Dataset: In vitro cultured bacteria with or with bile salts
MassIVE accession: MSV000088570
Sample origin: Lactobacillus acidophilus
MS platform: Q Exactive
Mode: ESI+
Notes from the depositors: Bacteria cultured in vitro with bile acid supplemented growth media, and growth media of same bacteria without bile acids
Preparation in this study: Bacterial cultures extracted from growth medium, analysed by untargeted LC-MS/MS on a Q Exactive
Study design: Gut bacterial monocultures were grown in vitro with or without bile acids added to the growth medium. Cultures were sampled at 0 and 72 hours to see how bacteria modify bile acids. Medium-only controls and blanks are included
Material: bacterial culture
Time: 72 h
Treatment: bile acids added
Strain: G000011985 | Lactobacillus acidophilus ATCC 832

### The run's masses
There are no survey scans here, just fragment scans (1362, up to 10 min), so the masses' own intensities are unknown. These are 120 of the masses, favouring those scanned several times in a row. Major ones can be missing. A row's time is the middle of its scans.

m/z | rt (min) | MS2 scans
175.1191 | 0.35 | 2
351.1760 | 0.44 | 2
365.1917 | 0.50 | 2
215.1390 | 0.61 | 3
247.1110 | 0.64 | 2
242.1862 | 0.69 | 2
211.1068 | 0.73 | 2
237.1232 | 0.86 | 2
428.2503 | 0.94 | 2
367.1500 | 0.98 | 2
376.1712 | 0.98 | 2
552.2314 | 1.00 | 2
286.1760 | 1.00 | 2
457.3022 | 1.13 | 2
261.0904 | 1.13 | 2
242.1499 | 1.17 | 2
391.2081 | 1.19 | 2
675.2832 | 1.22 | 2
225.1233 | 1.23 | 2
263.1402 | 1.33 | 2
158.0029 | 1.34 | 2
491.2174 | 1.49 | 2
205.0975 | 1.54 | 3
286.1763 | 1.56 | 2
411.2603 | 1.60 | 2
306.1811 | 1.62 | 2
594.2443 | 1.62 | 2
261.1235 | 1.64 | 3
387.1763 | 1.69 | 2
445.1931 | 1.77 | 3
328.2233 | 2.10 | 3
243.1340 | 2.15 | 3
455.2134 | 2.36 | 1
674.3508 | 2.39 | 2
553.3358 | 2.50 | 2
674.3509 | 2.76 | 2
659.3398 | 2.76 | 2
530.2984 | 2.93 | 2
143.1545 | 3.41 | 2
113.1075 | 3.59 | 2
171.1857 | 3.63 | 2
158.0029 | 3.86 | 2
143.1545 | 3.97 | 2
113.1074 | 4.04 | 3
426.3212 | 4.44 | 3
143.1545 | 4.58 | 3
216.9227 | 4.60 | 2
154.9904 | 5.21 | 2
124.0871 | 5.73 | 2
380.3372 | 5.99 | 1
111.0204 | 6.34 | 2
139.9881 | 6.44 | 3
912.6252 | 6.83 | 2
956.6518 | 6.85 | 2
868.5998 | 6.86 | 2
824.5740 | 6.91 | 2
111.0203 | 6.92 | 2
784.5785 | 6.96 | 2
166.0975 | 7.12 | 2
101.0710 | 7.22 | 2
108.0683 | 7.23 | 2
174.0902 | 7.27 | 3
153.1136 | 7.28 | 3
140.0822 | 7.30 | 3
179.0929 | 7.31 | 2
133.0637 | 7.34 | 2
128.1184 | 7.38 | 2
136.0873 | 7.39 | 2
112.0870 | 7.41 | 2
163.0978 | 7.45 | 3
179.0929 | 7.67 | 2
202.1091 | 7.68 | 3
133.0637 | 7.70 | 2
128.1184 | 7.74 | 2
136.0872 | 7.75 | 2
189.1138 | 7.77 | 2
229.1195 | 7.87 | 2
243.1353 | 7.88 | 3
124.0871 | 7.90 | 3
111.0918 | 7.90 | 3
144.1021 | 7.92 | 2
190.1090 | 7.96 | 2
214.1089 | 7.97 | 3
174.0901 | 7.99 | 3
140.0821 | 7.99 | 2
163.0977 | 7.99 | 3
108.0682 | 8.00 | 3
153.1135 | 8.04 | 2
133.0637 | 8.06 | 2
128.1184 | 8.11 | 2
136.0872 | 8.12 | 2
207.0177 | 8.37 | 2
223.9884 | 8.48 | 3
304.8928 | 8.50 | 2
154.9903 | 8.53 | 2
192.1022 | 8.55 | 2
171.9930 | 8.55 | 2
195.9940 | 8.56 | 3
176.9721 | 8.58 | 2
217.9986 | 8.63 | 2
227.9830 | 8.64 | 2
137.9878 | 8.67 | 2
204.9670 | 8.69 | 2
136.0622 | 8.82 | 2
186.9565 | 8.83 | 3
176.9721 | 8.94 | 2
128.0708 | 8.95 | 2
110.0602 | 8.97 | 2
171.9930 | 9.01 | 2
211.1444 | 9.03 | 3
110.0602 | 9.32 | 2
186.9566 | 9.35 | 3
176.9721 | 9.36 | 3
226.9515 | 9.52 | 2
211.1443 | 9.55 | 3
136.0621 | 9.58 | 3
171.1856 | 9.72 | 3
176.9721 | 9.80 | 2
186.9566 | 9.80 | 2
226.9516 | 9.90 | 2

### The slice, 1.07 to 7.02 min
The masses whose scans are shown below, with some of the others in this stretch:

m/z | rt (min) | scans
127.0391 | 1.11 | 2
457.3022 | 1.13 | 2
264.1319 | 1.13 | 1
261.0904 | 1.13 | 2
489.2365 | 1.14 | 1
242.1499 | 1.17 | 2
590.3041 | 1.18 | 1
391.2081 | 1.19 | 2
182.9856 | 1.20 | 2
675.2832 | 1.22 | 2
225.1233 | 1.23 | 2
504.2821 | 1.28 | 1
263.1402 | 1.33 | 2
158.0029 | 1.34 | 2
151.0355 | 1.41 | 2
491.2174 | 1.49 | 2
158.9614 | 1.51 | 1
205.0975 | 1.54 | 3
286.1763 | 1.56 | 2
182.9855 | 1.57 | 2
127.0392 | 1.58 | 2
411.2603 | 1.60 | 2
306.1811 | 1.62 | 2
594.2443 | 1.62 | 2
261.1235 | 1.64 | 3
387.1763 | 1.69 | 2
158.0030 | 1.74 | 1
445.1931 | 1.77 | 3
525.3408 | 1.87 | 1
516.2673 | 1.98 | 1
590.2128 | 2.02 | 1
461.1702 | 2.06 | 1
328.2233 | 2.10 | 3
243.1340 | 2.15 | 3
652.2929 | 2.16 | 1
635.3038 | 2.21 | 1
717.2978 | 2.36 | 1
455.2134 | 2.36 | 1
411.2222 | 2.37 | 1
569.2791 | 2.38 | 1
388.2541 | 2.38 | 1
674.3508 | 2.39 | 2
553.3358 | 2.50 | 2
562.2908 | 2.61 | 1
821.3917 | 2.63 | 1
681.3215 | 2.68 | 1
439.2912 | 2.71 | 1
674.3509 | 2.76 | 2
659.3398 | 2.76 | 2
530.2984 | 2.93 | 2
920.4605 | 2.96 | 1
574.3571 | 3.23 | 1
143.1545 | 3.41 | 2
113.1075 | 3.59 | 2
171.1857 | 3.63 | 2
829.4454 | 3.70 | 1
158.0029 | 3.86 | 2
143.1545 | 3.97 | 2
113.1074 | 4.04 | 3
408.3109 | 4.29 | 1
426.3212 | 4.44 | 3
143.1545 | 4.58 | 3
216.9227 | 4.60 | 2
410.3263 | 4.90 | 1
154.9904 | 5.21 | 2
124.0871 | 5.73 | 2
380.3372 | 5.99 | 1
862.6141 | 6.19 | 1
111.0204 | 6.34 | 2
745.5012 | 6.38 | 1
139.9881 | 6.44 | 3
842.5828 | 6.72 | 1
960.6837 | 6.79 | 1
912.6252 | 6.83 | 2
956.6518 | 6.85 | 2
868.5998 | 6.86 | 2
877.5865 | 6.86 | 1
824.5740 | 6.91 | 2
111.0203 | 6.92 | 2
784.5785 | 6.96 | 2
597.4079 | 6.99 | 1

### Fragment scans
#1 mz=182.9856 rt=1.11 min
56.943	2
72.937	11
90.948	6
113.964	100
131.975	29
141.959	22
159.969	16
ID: Likely inorganic or metal-containing ion.

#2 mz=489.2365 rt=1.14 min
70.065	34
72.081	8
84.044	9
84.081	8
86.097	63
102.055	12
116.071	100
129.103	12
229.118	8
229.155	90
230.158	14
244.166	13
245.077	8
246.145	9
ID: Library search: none. No formula scored well. By mass alone: 129.103 C6H13N2O+, 116.071 C5H10NO2+, 102.055 C4H8NO2+, 86.097 C5H12N+, 84.081 C5H10N+, 84.044 C4H6NO+, 72.081 C4H10N+, 70.065 C4H8N+.

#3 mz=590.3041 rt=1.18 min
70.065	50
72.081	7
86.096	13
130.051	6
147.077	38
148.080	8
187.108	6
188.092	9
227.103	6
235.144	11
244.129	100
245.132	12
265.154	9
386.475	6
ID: Likely formula C25H43N5O11 ([M+H]+, ion C25H44N5O11+).
Peak assignments: 265.154 C14H21N2O3+ | 244.129 C10H18N3O4+ | 235.144 C13H19N2O2+ | 227.103 C10H15N2O4+ | 188.092 C8H14NO4+ | 187.108 C8H15N2O3+ | 147.077 C5H11N2O3+ | 130.051 C5H8NO3+ | 86.096 C5H12N+ | 72.081 C4H10N+ | 70.065 C4H8N+

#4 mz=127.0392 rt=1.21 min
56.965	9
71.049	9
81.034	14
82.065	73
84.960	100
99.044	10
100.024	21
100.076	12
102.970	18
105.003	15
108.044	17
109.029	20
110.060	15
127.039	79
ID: Ion formula probably C6H7O3+. This spectrum alone may not be enough to confirm it. Much of the strong signal is not assigned to this ion.

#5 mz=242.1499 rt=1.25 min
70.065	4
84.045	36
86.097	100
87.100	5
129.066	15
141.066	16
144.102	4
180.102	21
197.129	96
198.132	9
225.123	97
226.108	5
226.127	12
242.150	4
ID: [M+H]+ of C11H19N3O3; a weak lead is CC(C)CC1NC(=O)C(CCC(N)=O)NC1=O or something close to it. Likely class: Carboxylic acids and derivatives.
Peak assignments: 242.150 precursor | 225.123 C11H17N2O3+ loss of NH3 | 197.129 C10H17N2O2+ loss of CH3NO | 180.102 C10H14NO2+ loss of CH6N2O | 141.066 C6H9N2O2+ | 129.066 C5H9N2O2+ | 86.097 C5H12N+ | 84.045 C4H6NO+

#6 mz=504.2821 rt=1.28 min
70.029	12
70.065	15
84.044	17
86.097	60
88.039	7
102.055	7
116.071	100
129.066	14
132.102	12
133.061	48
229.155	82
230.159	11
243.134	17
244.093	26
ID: Ion formula probably C25H38N5O6+. This spectrum alone may not be enough to confirm it.
Peak assignments: 244.093 C9H14N3O5+ | 243.134 C11H19N2O4+ | 229.155 C11H21N2O3+ | 133.061 C4H9N2O3+ | 132.102 C6H14NO2+ | 129.066 C5H9N2O2+ | 116.071 C5H10NO2+ | 102.055 C4H8NO2+ | 88.039 C3H6NO2+ | 86.097 C5H12N+ | 84.044 C4H6NO+ | 70.065 C4H8N+ | 70.029 C3H4NO+

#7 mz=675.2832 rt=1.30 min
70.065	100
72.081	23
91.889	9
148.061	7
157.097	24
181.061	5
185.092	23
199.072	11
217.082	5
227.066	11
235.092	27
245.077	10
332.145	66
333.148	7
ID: Likely formula C27H42N6O14 ([M+H]+, ion C27H43N6O14+).
Peak assignments: 332.145 C13H22N3O7+ | 245.077 C9H13N2O6+ | 235.092 C8H15N2O6+ | 227.066 C9H11N2O5+ | 217.082 C8H13N2O5+ | 199.072 C8H11N2O4+ | 185.092 C8H13N2O3+ | 181.061 C8H9N2O3+ | 157.097 C7H13N2O2+ | 148.061 C5H10NO4+ | 72.081 C4H10N+ | 70.065 C4H8N+
Ranked candidates for C27H42N6O14 [M+H]+: CC(C)C(NC(=O)C(CC(=O)O)NC(=O)C(N)CCC(=O)O)C(=O)N1CCCC1C(=O)NC(CO)C(=O)NC(CCC(=O)O)C(=O)O (in silico) 0.10 | not listed 0.90

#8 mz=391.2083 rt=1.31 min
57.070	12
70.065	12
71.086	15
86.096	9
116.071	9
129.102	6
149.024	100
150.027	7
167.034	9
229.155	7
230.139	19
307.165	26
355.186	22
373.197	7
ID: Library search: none. No formula scored well. By mass alone: 129.102 C6H13N2O+, 116.071 C5H10NO2+, 86.096 C5H12N+, 71.086 C5H11+, 70.065 C4H8N+, 57.070 C4H9+.

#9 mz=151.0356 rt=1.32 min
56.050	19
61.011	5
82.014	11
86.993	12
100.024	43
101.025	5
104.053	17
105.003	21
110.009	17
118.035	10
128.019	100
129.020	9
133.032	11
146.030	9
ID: Probably not a sample metabolite as such: magnesium adduct ion, MgC5H7N2O2+. This scan alone may not settle the call.

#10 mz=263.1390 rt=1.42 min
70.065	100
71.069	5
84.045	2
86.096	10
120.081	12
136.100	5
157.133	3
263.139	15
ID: [M+H]+ of C14H18N2O3; probably Prolylyphenylalanine, O=C(O)C(Cc1ccccc1)NC(=O)C1CCCN1 or a near isomer. Likely class: Carboxylic acids and derivatives.
Peak assignments: 263.139 precursor | 120.081 C8H10N+ | 86.096 C5H12N+ | 70.065 C4H8N+

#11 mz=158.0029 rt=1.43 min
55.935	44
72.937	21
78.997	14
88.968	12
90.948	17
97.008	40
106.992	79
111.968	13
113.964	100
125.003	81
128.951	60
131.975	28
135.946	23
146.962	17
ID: Likely inorganic or metal-containing ion. This scan alone may not settle the call.

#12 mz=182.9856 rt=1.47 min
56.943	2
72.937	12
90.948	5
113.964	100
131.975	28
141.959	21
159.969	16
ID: Likely inorganic or metal-containing ion.

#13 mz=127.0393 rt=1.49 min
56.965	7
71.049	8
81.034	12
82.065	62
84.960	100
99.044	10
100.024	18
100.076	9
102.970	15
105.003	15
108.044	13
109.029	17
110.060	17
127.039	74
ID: Ion formula probably C6H7O3+. Another ion of the same compound would help confirm this. Much of the strong signal is not assigned to this ion.

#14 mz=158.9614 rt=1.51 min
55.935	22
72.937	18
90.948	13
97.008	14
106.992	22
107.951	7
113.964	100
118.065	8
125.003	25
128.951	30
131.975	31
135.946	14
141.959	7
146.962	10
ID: Likely salt cluster ion.

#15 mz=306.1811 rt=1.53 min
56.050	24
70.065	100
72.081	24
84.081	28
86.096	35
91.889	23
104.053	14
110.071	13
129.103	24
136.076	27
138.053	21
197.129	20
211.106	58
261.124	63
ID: Ion formula probably C16H24N3O3+. Another ion of the same compound would help confirm this.
Peak assignments: 261.124 C14H17N2O3+ loss of C2H7N | 197.129 C10H17N2O2+ | 136.076 C8H10NO+ | 129.103 C6H13N2O+ | 110.071 C5H8N3+ | 86.096 C5H12N+ | 84.081 C5H10N+ | 72.081 C4H10N+ | 70.065 C4H8N+ | 56.050 C3H6N+

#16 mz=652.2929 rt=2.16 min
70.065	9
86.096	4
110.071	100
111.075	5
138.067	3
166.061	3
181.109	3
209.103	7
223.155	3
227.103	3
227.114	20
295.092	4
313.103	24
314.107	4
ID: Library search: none. No formula scored well. By mass alone: 110.071 C5H8N3+, 70.065 C4H8N+.

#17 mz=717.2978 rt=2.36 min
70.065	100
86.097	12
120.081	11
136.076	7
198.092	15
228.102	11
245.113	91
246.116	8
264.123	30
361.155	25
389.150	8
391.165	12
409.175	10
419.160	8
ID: Likely formula C34H44N4O13 ([M+H]+, ion C34H45N4O13+).
Peak assignments: 419.160 C24H23N2O5+ | 409.175 C23H25N2O5+ | 391.165 C23H23N2O4+ | 389.150 C23H21N2O4+ | 361.155 C22H21N2O3+ | 264.123 C14H18NO4+ | 245.113 C10H17N2O5+ | 228.102 C14H14NO2+ | 198.092 C13H12NO+ | 136.076 C8H10NO+ | 120.081 C8H10N+ | 86.097 C5H12N+ | 70.065 C4H8N+
Ranked candidates for C34H44N4O13 [M+H]+: O=C(O)CCC(NC(=O)C1CCCN1C(=O)C(Cc1ccc(O)cc1)NC(=O)C(Cc1ccccc1)NCC(=O)C(O)C(O)C(O)CO)C(=O)O (in silico) 0.16 | not listed 0.84

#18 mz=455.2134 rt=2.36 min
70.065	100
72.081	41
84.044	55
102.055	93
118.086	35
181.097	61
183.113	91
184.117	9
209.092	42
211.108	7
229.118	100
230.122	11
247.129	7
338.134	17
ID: Likely formula C20H30N4O8 ([M+H]+, ion C20H31N4O8+). Likely class: Polypeptides.
Peak assignments: 338.134 C15H20N3O6+ | 247.129 C10H19N2O5+ | 229.118 C10H17N2O4+ | 211.108 C10H15N2O3+ | 209.092 C10H13N2O3+ | 183.113 C9H15N2O2+ | 181.097 C9H13N2O2+ | 118.086 C5H12NO2+ | 102.055 C4H8NO2+ | 84.044 C4H6NO+ | 72.081 C4H10N+ | 70.065 C4H8N+
Ranked candidates for C20H32N4O9 [M+H-H2O]+: CC(C)C(NC(=O)C(CCC(=O)O)NC(=O)C1CCCN1C(=O)C(N)CCC(=O)O)C(=O)O (in silico) 0.10 | not listed 0.90

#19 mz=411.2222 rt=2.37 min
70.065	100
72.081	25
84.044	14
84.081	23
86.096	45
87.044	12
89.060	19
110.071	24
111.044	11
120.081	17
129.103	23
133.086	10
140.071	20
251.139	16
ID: Likely formula C17H32N4O6 ([M+Na]+, ion C17H32N4NaO6+). Likely class: Polypeptides. Another ion of the same compound would help confirm this.
Peak assignments: 251.139 C13H19N2O3+ | 140.071 C7H10NO2+ | 133.086 C6H13O3+ | 129.103 C6H13N2O+ | 120.081 C8H10N+ | 111.044 C6H7O2+ | 110.071 C5H8N3+ | 89.060 C4H9O2+ | 87.044 C4H7O2+ | 86.096 C5H12N+ | 84.081 C5H10N+ | 84.044 C4H6NO+ | 72.081 C4H10N+ | 70.065 C4H8N+

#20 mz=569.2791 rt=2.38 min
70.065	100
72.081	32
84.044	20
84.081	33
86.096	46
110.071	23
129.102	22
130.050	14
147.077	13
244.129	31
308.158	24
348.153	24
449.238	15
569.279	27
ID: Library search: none. Candidate ion formulas, none certain: C24H42N4NaO10+, score 0.23. By mass alone: 147.077 C5H11N2O3+, 130.050 C5H8NO3+, 129.102 C6H13N2O+, 110.071 C5H8N3+, 86.096 C5H12N+, 84.081 C5H10N+, 84.044 C4H6NO+, 72.081 C4H10N+, 70.065 C4H8N+.

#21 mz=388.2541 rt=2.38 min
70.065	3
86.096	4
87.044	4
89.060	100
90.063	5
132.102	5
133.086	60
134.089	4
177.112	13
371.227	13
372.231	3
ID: [M+NH4]+ of C16H34O9, probably Octaethylene glycol, OCCOCCOCCOCCOCCOCCOCCOCCO. Likely class: Organooxygen compounds.
Peak assignments: 371.227 C16H35O9+ loss of NH3 | 177.112 C8H17O4+ | 133.086 C6H13O3+ | 89.060 C4H9O2+
Ranked candidates for C16H34O9 [M+NH4]+: Octaethylene glycol, OCCOCCOCCOCCOCCOCCOCCOCCO 0.89 | not listed 0.11

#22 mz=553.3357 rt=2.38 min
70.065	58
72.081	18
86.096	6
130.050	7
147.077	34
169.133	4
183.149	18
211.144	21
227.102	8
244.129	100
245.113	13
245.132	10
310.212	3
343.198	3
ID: [M+H]+ of C26H44N6O7; a weak lead is CC(C)CC(N)C(=O)N1CCCC1C(=O)NC(C(=O)N1CCCC1C(=O)NC(CCC(N)=O)C(=O)O)C(C)C or something close to it.
Peak assignments: 245.113 C10H17N2O5+ | 244.129 C10H18N3O4+ | 227.102 C10H15N2O4+ | 211.144 C11H19N2O2+ | 183.149 C10H19N2O+ | 147.077 C5H11N2O3+ | 130.050 C5H8NO3+ | 86.096 C5H12N+ | 72.081 C4H10N+ | 70.065 C4H8N+

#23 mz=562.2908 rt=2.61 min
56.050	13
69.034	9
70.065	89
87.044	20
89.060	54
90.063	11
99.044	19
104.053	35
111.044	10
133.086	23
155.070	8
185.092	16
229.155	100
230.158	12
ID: Likely formula C24H43N5O8S ([M+H]+, ion C24H44N5O8S+).
Peak assignments: 229.155 C11H21N2O3+ | 185.092 C8H13N2O3+ | 155.070 C8H11O3+ | 133.086 C6H13O3+ | 111.044 C6H7O2+ | 104.053 C4H10NS+ | 99.044 C5H7O2+ | 89.060 C4H9O2+ | 87.044 C4H7O2+ | 70.065 C4H8N+ | 69.034 C4H5O+ | 56.050 C3H6N+
Ranked candidates for C24H43N5O8S [M+H]+: CSCCC(NC(=O)C(NC(=O)C(N)C(C)O)C(C)O)C(=O)N1CCCC1C(=O)NC(CC(C)C)C(=O)O (in silico) 0.07 | CCC(C)C(NC(=O)C1CCCN1C(=O)C(CCSC)NC(=O)C(NC(=O)C(N)C(C)O)C(C)O)C(=O)O (in silico) 0.05 | not listed 0.88

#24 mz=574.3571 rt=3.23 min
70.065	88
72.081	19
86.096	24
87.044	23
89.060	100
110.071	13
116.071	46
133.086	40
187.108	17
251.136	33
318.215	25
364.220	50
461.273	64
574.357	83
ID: Likely formula C28H49N5O6 ([M+Na]+, ion C28H49N5NaO6+). Another ion of the same compound would help confirm this.
Peak assignments: 574.357 precursor | 461.273 C22H38N4NaO5+ | 251.136 C11H20N2NaO3+ | 187.108 C8H15N2O3+ | 116.071 C5H10NO2+ | 110.071 C5H8N3+ | 87.044 C4H7O2+ | 86.096 C5H12N+ | 72.081 C4H10N+ | 70.065 C4H8N+

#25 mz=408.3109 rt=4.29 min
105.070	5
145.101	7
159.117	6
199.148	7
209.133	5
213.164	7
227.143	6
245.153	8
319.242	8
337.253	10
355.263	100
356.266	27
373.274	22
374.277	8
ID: The ion is C24H42NO4+. Likely class: Steroids and steroid derivatives.
Peak assignments: 373.274 C24H37O3+ loss of H2O + NH3 | 355.263 C24H35O2+ loss of 2 H2O + NH3 | 337.253 C24H33O+ | 319.242 C24H31+ | 213.164 C16H21+ | 209.133 C16H17+ | 199.148 C15H19+ | 159.117 C12H15+ | 145.101 C11H13+ | 105.070 C8H9+

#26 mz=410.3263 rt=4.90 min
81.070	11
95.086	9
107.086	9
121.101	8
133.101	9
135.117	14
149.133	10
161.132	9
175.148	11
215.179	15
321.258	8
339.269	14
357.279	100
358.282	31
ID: Likely formula C24H40O4 ([M+NH4]+, ion C24H44NO4+). Likely class: Steroids and steroid derivatives.
Peak assignments: 357.279 C24H37O2+ loss of 2 H2O + NH3 | 339.269 C24H35O+ | 321.258 C24H33+ | 215.179 C16H23+ | 175.148 C13H19+ | 161.132 C12H17+ | 149.133 C11H17+ | 135.117 C10H15+ | 133.101 C10H13+ | 121.101 C9H13+ | 107.086 C8H11+ | 95.086 C7H11+ | 81.070 C6H9+
Ranked candidates for C24H40O4 [M+NH4]+: Deoxycholic acid, CC(CCC(=O)O)C1CCC2C3CCC4CC(O)CCC4(C)C3CC(O)C12C 0.08 | ChenoDeoxyCholic acid, CC(CCC(=O)O)C1CCC2C3C(O)CC4CC(O)CCC4(C)C3CCC12C 0.06 | CC(CCC(=O)O)C1CCC2C3CCC4CC(O)CCC4(C)C3C(O)CC12C 0.05 | 1beta,3alpha-Dihydroxy-5beta-cholan-24-oic Acid, CC(CCC(=O)O)C1CCC2C3CCC4CC(O)CC(O)C4(C)C3CCC12C 0.04 | 11beta,12beta-Dihydroxy-5beta-cholan-24-oic Acid, CC(CCC(=O)O)C1CCC2C3CCC4CCCCC4(C)C3C(O)C(O)C12C 0.03 | not listed 0.74

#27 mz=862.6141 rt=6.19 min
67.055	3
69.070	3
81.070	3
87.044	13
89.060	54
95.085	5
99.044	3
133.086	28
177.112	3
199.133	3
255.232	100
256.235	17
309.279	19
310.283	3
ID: [M+NH4]+ of C42H84O16; probably CCCCCCCCCCCCCC(=O)OCCOCCOCCOCCOCCOCCOCCOCCOCCOCCOCCOCCOCCOCCO or a near isomer. Likely class: Fatty Acyls.
Peak assignments: 309.279 C20H37O2+ | 255.232 C16H31O2+ | 133.086 C6H13O3+ | 95.085 C7H11+ | 89.060 C4H9O2+ | 87.044 C4H7O2+

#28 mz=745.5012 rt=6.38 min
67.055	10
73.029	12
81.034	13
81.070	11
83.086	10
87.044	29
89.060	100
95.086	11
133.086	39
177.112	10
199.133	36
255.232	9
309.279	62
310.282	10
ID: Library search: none. Candidate ion formulas, none certain: C40H74O10P+, score 0.66; C42H69N2O9+, score 0.09. The first would be C40H73O10P as [M+H]+. If C40H74O10P+: peaks explained: 309.279 C20H37O2+, 255.232 C16H31O2+, 199.133 C11H19O3+, 95.086 C7H11+, 87.044 C4H7O2+, 83.086 C6H11+, 81.070 C6H9+, 81.034 C5H5O+, 73.029 C3H5O2+, 67.055 C5H7+.

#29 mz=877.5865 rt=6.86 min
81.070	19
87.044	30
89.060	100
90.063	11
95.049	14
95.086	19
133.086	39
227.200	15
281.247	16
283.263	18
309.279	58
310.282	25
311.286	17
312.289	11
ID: Likely formula C44H86O15 ([M+Na]+, ion C44H86NaO15+). Another ion of the same compound would help confirm this.
Peak assignments: 309.279 C20H37O2+ | 283.263 C18H35O2+ | 281.247 C18H33O2+ | 227.200 C14H27O2+ | 133.086 C6H13O3+ | 95.086 C7H11+ | 95.049 C6H7O+ | 89.060 C4H9O2+ | 87.044 C4H7O2+ | 81.070 C6H9+

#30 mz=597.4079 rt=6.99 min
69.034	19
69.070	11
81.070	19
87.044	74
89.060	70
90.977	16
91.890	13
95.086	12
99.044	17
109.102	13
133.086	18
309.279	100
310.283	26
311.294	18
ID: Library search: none. No formula scored well. By mass alone: 133.086 C6H13O3+, 109.102 C8H13+, 99.044 C5H7O2+, 95.086 C7H11+, 89.060 C4H9O2+, 87.044 C4H7O2+, 81.070 C6H9+, 69.070 C5H9+, 69.034 C4H5O+.

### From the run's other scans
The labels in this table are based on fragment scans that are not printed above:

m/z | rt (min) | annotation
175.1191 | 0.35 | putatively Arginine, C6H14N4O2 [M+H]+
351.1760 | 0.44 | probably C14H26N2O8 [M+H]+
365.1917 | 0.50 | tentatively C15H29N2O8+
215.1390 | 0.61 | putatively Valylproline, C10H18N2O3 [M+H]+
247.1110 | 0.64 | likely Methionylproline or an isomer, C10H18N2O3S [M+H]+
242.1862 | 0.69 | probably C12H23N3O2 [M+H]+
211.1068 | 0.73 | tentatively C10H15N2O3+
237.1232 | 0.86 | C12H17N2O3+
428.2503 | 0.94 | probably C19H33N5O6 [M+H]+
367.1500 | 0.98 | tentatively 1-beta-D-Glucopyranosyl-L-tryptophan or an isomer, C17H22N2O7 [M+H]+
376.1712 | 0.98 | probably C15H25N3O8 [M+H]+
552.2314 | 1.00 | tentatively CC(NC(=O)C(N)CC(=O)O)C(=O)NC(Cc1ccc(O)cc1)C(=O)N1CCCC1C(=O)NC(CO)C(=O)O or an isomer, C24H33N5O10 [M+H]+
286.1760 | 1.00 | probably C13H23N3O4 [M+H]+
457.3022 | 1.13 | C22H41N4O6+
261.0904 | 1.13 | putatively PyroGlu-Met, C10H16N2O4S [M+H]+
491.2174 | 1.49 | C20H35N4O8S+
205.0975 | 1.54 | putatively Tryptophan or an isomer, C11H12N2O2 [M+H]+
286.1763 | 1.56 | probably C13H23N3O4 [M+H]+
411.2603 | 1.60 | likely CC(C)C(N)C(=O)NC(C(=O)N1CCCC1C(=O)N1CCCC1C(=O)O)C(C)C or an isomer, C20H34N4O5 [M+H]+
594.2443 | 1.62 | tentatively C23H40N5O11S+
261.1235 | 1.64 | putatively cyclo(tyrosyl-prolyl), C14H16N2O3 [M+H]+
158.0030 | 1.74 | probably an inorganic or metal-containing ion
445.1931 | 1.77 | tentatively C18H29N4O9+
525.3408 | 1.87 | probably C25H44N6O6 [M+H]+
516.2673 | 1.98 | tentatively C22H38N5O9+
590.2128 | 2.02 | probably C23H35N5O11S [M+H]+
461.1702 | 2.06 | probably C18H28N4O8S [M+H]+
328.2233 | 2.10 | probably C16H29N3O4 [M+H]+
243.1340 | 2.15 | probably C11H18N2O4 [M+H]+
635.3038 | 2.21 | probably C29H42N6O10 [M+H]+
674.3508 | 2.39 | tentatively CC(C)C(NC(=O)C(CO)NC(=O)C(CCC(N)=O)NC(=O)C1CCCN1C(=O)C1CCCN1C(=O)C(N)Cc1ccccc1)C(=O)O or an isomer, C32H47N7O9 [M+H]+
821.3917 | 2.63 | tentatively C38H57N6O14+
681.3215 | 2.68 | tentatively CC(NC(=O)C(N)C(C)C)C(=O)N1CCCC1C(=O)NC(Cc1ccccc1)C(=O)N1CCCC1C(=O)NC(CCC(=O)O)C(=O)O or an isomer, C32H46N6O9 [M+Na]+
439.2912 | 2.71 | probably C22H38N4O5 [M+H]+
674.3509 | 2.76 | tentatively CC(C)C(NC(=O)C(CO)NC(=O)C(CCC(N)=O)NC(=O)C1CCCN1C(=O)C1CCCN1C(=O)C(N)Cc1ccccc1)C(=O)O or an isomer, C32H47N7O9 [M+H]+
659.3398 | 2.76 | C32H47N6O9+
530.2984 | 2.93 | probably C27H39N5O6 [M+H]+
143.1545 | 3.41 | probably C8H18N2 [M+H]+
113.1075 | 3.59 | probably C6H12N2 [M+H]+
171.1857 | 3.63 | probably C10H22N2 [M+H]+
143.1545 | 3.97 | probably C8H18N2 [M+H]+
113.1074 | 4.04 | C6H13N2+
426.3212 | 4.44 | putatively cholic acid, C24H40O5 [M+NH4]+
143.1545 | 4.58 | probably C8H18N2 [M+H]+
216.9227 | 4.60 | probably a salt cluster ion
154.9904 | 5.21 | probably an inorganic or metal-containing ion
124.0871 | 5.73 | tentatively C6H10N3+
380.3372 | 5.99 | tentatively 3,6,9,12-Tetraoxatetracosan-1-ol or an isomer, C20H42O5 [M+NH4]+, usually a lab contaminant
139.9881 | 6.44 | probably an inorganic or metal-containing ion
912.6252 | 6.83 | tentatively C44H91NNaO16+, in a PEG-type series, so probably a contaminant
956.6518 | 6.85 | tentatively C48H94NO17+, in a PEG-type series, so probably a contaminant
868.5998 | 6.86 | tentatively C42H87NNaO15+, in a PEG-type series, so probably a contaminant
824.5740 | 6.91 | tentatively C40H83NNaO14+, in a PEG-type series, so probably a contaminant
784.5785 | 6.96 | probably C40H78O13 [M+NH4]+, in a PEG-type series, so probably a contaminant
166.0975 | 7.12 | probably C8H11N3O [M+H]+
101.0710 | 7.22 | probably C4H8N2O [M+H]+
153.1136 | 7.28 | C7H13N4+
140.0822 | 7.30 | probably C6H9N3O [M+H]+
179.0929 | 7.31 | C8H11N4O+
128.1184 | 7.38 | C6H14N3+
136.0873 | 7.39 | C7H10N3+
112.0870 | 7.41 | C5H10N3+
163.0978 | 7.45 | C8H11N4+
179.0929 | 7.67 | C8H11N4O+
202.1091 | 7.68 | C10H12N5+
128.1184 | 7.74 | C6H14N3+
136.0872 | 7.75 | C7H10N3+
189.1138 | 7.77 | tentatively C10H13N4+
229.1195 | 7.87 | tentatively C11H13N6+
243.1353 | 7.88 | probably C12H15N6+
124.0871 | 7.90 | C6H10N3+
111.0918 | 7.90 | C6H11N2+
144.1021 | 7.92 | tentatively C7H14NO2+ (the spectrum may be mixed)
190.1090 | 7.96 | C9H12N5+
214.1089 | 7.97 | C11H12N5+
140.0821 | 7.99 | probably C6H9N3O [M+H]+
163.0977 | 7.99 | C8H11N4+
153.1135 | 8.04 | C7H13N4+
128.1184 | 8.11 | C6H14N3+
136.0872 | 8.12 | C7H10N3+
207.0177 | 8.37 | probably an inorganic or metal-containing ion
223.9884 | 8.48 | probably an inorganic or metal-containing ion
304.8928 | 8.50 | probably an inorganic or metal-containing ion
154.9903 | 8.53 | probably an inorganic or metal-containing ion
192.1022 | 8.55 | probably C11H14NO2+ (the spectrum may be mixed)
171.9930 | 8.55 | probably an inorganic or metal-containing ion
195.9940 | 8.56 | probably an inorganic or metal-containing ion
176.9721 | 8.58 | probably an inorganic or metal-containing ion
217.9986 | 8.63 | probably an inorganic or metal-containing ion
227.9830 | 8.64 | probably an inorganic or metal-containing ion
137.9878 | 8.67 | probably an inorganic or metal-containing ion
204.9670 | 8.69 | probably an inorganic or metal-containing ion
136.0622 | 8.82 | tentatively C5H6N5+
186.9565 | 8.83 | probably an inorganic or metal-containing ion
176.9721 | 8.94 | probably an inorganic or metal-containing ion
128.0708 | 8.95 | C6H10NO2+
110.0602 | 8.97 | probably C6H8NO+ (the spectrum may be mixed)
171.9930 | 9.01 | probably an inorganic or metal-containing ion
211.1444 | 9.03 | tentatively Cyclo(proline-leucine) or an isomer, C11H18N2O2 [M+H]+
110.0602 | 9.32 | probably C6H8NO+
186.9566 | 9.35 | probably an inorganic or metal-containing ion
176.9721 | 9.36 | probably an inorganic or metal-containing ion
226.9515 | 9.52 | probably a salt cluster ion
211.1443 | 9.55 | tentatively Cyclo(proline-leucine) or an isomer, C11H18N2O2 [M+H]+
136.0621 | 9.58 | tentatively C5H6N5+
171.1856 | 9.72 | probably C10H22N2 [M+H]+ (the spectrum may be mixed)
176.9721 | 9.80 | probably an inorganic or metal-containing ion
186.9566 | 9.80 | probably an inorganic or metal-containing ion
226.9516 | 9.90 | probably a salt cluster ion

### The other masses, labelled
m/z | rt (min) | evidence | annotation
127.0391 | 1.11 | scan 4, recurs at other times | tentatively C6H7O3+ (the spectrum may be mixed) (perhaps background, or a peak's tail)
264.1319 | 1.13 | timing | probably [M+Na]+ of the molecule that gives 242.1499 (tentatively CC(C)CC1NC(=O)C(CCC(N)=O)NC1=O or an isomer)
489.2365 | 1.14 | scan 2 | unassigned
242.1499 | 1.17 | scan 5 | tentatively CC(C)CC1NC(=O)C(CCC(N)=O)NC1=O or an isomer, C11H19N3O3 [M+H]+
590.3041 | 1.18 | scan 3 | probably C25H43N5O11 [M+H]+
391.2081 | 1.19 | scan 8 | unassigned
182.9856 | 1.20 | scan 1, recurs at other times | probably an inorganic or metal-containing ion (perhaps background, or a peak's tail)
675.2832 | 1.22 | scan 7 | probably C27H42N6O14 [M+H]+
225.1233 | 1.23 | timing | probably [M+H-NH3]+ of the molecule that gives 242.1499 (tentatively CC(C)CC1NC(=O)C(CCC(N)=O)NC1=O or an isomer)
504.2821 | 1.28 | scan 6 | tentatively C25H38N5O6+
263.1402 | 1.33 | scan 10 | likely Prolylyphenylalanine or an isomer, C14H18N2O3 [M+H]+
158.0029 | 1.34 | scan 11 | probably an inorganic or metal-containing ion
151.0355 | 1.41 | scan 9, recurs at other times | probably a magnesium adduct ion (perhaps background, or a peak's tail)
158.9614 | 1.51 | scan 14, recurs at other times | probably a salt cluster ion (perhaps background, or a peak's tail)
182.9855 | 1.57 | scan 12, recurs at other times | probably an inorganic or metal-containing ion (perhaps background, or a peak's tail)
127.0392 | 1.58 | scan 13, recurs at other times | tentatively C6H7O3+ (the spectrum may be mixed) (perhaps background, or a peak's tail)
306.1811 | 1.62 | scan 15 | tentatively C16H24N3O3+
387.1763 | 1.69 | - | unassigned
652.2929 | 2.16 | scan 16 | unassigned
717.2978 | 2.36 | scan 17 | probably C34H44N4O13 [M+H]+
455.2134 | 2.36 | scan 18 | probably C20H30N4O8 [M+H]+
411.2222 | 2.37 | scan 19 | probably C17H32N4O6 [M+Na]+
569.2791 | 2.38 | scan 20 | unassigned
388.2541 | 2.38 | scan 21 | likely Octaethylene glycol, C16H34O9 [M+NH4]+, usually a lab contaminant
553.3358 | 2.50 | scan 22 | tentatively CC(C)CC(N)C(=O)N1CCCC1C(=O)NC(C(=O)N1CCCC1C(=O)NC(CCC(N)=O)C(=O)O)C(C)C or an isomer, C26H44N6O7 [M+H]+
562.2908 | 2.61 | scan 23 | probably C24H43N5O8S [M+H]+
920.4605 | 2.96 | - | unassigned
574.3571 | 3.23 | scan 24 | probably C28H49N5O6 [M+Na]+
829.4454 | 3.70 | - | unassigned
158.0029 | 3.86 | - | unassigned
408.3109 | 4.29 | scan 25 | C24H42NO4+
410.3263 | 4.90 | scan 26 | probably C24H40O4 [M+NH4]+
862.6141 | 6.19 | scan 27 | likely CCCCCCCCCCCCCC(=O)OCCOCCOCCOCCOCCOCCOCCOCCOCCOCCOCCOCCOCCOCCO or an isomer, C42H84O16 [M+NH4]+, usually a lab contaminant
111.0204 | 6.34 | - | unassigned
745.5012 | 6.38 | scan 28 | unassigned
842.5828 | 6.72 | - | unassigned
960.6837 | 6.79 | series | probably a PEG-type polymer or detergent, in a series with steps of C2H4O
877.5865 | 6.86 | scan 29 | probably C44H86O15 [M+Na]+
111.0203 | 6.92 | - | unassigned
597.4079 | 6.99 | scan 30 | unassigned
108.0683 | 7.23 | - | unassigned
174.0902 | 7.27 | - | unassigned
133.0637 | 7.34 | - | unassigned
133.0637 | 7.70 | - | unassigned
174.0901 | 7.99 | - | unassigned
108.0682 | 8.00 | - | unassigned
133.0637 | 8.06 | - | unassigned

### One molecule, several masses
- At 1.17 min, 3 masses probably come from one molecule, tentatively CC(C)CC1NC(=O)C(CCC(N)=O)NC1=O or an isomer (C11H19N3O3): 242.1499 [M+H]+, 264.1319 [M+Na]+ and 225.1233 [M+H-NH3]+.